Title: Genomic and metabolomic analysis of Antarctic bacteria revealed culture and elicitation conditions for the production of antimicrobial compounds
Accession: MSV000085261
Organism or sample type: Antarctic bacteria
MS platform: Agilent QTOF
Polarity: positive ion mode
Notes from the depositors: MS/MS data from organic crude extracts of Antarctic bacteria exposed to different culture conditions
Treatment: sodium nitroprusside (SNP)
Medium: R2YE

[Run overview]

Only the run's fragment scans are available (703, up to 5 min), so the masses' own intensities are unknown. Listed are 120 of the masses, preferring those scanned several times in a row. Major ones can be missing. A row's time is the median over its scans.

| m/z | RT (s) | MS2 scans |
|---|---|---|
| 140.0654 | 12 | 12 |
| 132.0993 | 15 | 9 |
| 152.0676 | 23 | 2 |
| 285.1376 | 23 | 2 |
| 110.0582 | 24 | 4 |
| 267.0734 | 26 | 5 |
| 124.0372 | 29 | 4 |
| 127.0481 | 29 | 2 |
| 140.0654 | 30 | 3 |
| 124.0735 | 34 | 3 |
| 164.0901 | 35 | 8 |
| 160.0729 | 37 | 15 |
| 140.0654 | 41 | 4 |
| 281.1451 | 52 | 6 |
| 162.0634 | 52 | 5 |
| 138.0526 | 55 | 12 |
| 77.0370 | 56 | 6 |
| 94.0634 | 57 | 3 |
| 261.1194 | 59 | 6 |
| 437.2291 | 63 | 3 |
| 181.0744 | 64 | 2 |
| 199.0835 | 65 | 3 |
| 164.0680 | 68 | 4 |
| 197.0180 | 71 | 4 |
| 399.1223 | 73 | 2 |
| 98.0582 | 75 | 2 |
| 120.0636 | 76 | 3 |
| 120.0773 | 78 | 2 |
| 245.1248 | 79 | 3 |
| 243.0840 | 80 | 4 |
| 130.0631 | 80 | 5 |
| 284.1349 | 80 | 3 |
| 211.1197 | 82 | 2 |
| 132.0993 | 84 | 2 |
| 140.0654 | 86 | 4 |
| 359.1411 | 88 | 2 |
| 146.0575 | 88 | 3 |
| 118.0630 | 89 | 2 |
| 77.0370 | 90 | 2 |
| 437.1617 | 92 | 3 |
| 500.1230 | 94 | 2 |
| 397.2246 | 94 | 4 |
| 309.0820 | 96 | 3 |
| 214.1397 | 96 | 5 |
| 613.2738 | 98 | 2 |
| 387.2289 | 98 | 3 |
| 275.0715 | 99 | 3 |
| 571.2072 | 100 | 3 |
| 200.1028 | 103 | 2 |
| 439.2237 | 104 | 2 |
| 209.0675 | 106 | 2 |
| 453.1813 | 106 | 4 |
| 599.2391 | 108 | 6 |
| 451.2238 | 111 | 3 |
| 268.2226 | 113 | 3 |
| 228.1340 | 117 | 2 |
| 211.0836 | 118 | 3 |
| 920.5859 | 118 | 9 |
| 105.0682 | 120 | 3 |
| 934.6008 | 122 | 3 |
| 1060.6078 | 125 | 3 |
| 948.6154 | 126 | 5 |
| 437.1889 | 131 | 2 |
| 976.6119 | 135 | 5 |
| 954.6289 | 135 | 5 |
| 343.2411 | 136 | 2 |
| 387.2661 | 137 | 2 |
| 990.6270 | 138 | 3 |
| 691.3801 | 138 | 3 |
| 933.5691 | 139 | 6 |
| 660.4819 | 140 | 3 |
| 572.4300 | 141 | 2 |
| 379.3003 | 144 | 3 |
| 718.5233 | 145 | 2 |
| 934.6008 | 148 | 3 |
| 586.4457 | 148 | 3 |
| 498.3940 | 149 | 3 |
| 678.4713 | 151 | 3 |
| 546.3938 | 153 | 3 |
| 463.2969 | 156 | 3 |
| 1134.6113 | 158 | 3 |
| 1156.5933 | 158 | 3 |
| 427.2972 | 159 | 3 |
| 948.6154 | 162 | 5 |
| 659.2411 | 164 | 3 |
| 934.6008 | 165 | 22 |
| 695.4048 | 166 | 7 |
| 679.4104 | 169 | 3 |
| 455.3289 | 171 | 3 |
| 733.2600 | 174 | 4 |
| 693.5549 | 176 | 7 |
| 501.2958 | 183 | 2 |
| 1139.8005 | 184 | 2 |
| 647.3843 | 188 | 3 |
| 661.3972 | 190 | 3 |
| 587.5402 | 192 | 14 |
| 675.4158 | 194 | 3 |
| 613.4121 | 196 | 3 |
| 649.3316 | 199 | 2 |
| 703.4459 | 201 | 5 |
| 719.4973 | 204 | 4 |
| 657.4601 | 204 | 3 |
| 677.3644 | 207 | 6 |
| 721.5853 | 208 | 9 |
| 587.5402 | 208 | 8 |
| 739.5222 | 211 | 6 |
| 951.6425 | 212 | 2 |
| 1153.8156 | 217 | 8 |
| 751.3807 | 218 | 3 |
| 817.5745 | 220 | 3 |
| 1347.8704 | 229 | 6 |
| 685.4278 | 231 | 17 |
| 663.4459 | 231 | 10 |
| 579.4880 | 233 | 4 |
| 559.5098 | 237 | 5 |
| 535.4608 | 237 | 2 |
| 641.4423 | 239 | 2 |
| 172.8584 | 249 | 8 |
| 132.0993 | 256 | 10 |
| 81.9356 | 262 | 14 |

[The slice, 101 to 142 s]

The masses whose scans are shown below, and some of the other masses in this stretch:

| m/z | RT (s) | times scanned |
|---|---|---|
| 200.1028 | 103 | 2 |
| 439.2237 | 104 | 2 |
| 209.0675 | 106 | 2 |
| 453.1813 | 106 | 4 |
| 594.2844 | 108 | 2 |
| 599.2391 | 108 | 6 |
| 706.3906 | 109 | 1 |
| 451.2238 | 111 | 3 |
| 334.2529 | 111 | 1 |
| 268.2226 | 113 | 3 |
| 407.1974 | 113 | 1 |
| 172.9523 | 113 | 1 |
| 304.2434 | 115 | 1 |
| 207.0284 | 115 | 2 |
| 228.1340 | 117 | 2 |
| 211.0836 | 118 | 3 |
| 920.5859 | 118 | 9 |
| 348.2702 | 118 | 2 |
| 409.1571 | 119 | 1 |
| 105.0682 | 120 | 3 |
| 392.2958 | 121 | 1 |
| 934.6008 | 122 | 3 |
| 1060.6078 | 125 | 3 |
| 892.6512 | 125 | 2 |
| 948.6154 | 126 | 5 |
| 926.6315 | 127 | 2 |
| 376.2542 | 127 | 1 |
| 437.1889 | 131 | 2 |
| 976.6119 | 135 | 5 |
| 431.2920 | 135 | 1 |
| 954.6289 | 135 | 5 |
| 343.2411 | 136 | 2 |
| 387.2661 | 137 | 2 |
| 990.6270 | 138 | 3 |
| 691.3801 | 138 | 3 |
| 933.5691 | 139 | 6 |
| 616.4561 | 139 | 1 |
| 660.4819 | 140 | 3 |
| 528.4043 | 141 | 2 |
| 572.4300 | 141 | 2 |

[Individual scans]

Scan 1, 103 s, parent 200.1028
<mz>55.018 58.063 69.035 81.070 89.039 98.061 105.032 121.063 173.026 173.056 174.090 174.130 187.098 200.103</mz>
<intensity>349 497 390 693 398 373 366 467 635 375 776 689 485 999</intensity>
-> Tentative composition C11H15NNaO+. Another ion of the same compound would help confirm this.

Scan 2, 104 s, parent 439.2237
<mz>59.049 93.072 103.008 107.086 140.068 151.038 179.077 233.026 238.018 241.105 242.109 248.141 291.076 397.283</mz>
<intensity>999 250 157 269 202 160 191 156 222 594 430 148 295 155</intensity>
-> Fragments with one fitting formula: 107.086 C8H11+, 59.049 C3H7O+. Formula: undetermined. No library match.

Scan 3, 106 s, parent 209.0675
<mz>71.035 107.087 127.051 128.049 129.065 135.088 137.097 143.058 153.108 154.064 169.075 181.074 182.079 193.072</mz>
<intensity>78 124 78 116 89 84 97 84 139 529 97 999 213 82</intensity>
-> Precursor loses CO to 181.074. Fragments with one fitting formula: 128.049 C9H6N+. Formula: undetermined. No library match.

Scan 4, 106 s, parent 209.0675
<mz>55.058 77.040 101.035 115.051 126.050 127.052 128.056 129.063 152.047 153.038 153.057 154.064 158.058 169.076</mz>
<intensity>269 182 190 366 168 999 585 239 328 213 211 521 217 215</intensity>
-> Formula: undetermined. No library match.

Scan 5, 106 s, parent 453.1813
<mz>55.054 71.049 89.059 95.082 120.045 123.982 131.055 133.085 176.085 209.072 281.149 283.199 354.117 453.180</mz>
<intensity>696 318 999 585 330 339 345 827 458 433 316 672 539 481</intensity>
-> Fragments with one fitting formula: 89.059 C4H9O2+, 55.054 C4H7+. Formula: undetermined. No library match.

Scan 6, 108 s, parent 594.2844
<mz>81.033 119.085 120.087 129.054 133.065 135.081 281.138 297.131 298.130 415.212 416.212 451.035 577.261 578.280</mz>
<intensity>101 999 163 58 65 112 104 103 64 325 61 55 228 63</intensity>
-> Precursor loses NH3 to 577.261. Fragments with one fitting formula: 119.085 C9H11+. Formula: undetermined. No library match.

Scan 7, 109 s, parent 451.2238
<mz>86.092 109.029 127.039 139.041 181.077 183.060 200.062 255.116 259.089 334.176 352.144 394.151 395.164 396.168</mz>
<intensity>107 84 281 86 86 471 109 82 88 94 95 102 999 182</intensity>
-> Precursor loses C4H8 to 395.164. Tentative composition C22H36NaO8+. Another ion of the same compound would help confirm this. Estimated probability 0.76.

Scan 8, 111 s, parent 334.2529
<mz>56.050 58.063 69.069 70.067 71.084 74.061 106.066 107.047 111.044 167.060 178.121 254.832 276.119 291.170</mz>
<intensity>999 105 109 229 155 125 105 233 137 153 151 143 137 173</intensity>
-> Fragments with one fitting formula: 74.061 C3H8NO+, 71.084 C5H11+, 69.069 C5H9+, 56.050 C3H6N+. Formula candidates: C24H32N+, score 0.15. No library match.

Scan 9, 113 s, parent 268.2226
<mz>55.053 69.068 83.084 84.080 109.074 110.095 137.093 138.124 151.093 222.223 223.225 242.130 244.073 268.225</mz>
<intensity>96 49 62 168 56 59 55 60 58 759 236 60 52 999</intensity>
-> Fragments with one fitting formula: 69.068 C5H9+, 55.053 C4H7+. Formula: undetermined. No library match.

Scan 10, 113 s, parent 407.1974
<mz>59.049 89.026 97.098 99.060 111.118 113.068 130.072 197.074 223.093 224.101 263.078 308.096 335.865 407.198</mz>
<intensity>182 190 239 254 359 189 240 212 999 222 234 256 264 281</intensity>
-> Fragments with one fitting formula: 111.118 C8H15+, 59.049 C3H7O+. Formula: undetermined. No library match.

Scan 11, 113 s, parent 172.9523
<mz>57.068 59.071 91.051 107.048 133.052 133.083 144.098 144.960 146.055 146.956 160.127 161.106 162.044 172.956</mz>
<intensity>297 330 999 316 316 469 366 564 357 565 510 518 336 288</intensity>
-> Formula: undetermined. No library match.

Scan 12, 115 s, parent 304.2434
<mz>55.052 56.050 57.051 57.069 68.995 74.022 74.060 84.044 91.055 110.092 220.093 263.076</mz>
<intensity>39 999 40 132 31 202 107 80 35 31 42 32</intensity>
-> Fragments with one fitting formula: 74.060 C3H8NO+, 74.022 C2H4NO2+, 57.069 C4H9+, 56.050 C3H6N+. Formula: undetermined. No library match.

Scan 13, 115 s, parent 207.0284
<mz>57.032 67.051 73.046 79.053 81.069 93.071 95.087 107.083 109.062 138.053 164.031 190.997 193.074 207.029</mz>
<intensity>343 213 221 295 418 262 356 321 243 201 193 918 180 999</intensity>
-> Formula candidates: C11H11S2+, score 0.08. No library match.

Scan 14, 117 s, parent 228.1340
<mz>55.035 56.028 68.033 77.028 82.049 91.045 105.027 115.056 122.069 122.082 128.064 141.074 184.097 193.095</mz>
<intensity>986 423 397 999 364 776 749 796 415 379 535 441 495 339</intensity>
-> Tentative composition C13H19NNaO+. Another ion of the same compound would help confirm this. Much of the strong signal is not assigned to this ion.

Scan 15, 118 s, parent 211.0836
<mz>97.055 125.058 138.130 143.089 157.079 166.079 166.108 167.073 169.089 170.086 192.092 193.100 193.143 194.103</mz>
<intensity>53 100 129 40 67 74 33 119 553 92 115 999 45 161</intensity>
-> Ion formula C13H11N2O+; adduct and structure open. A better scan would help confirm this.

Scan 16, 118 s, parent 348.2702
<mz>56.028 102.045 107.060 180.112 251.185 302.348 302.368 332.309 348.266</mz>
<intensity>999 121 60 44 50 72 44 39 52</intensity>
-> Tentative composition C18H38NO5+. Another ion of the same compound would help confirm this.

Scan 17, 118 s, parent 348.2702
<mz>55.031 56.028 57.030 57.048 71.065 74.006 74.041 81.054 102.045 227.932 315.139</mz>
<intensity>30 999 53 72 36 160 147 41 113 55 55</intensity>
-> Tentative composition C18H38NO5+. Another ion of the same compound would help confirm this. Much of the strong signal is not assigned to this ion.

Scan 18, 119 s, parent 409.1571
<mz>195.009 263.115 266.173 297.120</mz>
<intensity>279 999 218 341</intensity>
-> Tentative composition C22H26NaO6+. A better scan would help confirm this.

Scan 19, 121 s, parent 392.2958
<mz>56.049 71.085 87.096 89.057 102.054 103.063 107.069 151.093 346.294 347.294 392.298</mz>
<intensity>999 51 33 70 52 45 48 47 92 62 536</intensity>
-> Fragments with one fitting formula: 102.054 C4H8NO2+, 71.085 C5H11+, 56.049 C3H6N+. Formula candidates: C20H42NO6+, score 0.16. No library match.

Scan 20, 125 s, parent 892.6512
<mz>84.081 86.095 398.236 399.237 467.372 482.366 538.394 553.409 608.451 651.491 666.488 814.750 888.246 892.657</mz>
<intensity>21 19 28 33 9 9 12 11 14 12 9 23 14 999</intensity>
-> Fragments with one fitting formula: 86.095 C5H12N+, 84.081 C5H10N+. Formula: undetermined. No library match.

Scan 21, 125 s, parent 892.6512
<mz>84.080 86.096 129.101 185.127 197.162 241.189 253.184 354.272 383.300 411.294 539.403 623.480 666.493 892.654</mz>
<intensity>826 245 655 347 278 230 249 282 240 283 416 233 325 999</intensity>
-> Fragments with one fitting formula: 86.096 C5H12N+, 84.080 C5H10N+. Formula: undetermined. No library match.

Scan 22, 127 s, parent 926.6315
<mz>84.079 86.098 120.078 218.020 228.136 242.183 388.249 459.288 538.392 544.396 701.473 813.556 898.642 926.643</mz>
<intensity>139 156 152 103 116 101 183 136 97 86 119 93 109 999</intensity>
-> Precursor loses CO to 898.642. Fragments with one fitting formula: 84.079 C5H10N+. Formula: undetermined. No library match.

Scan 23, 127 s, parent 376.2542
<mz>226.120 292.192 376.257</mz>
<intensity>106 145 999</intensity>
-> Ion C21H34N3O3+, likely [M+H]+ of C21H33N3O3; structure open. A better scan would help confirm this. Estimated probability 0.71.
Candidates for C21H33N3O3 [M+H]+, with the chance of each: CC(C)(C)C(=O)Nc1cc(NC(=O)C(C)(C)C)cc(NC(=O)C(C)(C)C)c1 34% | something else 66%

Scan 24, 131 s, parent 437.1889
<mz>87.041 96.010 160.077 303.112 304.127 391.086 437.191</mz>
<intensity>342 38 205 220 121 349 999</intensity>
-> Tentative composition C24H30NaO6+. Another ion of the same compound would help confirm this.

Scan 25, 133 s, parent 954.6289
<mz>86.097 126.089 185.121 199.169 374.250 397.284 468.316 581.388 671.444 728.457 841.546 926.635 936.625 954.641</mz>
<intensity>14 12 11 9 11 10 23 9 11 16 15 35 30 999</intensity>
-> Precursor loses H2O to 936.625, CO to 926.635. Fragments with one fitting formula: 86.097 C5H12N+. Formula: undetermined. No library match.

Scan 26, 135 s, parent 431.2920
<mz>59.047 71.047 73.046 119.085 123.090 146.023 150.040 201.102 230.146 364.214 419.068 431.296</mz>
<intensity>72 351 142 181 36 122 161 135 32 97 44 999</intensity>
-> Ion formula C21H44NaO7+; adduct and structure open. Another ion of the same compound would help confirm this.

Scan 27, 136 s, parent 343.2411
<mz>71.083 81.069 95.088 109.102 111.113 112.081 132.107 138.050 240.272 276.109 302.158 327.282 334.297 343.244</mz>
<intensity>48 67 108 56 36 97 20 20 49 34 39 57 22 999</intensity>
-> Ion formula C17H36NaO5+; adduct and structure open. Another ion of the same compound would help confirm this.

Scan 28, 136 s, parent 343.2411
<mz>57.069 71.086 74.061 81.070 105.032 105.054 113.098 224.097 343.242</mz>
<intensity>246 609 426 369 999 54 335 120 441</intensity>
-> Tentative composition C17H36NaO5+. Another ion of the same compound would help confirm this.

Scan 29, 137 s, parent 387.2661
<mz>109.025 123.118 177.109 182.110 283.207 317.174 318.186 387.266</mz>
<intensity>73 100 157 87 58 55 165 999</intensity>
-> Ion formula C19H40NaO6+; adduct and structure open. Another ion of the same compound would help confirm this.

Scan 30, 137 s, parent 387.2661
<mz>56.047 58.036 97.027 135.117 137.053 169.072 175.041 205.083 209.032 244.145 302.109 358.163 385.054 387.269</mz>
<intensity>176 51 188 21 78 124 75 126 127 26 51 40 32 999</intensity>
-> Tentative composition C19H40NaO6+. Another ion of the same compound would help confirm this.

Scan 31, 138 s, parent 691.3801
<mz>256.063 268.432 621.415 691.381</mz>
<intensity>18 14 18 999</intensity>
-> Tentative composition C32H60NaO14+. A better scan would help confirm this.

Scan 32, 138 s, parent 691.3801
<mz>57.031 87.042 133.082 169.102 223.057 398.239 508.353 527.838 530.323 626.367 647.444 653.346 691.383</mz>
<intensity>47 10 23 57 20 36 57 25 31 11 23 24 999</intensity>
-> Tentative composition C32H60NaO14+. A better scan would help confirm this.

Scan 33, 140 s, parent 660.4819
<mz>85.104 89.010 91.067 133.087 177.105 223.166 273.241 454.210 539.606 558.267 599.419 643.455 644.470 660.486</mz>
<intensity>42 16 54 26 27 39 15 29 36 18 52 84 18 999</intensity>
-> Precursor loses NH3 to 643.455. Tentative composition C32H70NO12+. A better scan would help confirm this.

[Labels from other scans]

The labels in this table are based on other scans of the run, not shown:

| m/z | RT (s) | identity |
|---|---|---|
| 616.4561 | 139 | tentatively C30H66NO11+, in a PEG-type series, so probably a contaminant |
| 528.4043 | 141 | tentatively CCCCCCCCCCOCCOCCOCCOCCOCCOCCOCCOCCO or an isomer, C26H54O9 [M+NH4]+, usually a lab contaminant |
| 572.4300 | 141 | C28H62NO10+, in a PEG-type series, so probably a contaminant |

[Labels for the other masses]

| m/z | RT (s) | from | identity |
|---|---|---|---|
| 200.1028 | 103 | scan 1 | tentatively C11H15NNaO+ |
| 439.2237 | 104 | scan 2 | no label |
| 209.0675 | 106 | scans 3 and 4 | no label |
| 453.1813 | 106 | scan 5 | no label |
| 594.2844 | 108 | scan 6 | no label |
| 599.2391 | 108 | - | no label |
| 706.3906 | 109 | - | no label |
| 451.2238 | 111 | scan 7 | tentatively C22H36NaO8+ |
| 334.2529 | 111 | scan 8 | no label |
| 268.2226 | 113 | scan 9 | no label |
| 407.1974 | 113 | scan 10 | no label |
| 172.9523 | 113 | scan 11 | no label |
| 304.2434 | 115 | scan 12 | no label |
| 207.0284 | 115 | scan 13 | no label |
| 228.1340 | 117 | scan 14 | tentatively C13H19NNaO+ (the spectrum may be mixed) |
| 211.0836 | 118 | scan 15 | probably C13H11N2O+ |
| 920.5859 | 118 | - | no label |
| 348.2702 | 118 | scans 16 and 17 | tentatively C18H38NO5+ |
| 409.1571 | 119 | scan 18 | tentatively C22H26NaO6+ |
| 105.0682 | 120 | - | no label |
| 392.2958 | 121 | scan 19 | no label |
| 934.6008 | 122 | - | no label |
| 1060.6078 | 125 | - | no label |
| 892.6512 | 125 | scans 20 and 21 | no label |
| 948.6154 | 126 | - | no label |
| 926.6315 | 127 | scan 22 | no label |
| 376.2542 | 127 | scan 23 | probably C21H33N3O3 [M+H]+ |
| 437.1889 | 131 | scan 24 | tentatively C24H30NaO6+ |
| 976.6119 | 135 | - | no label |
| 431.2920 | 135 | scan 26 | probably C21H44NaO7+ |
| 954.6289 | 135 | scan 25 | no label |
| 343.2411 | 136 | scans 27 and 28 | probably C17H36NaO5+ |
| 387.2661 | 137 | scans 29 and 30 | probably C19H40NaO6+ |
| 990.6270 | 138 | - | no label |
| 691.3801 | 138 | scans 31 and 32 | tentatively C32H60NaO14+ |
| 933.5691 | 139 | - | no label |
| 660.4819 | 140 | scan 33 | tentatively C32H70NO12+, in a PEG-type series, so probably a contaminant |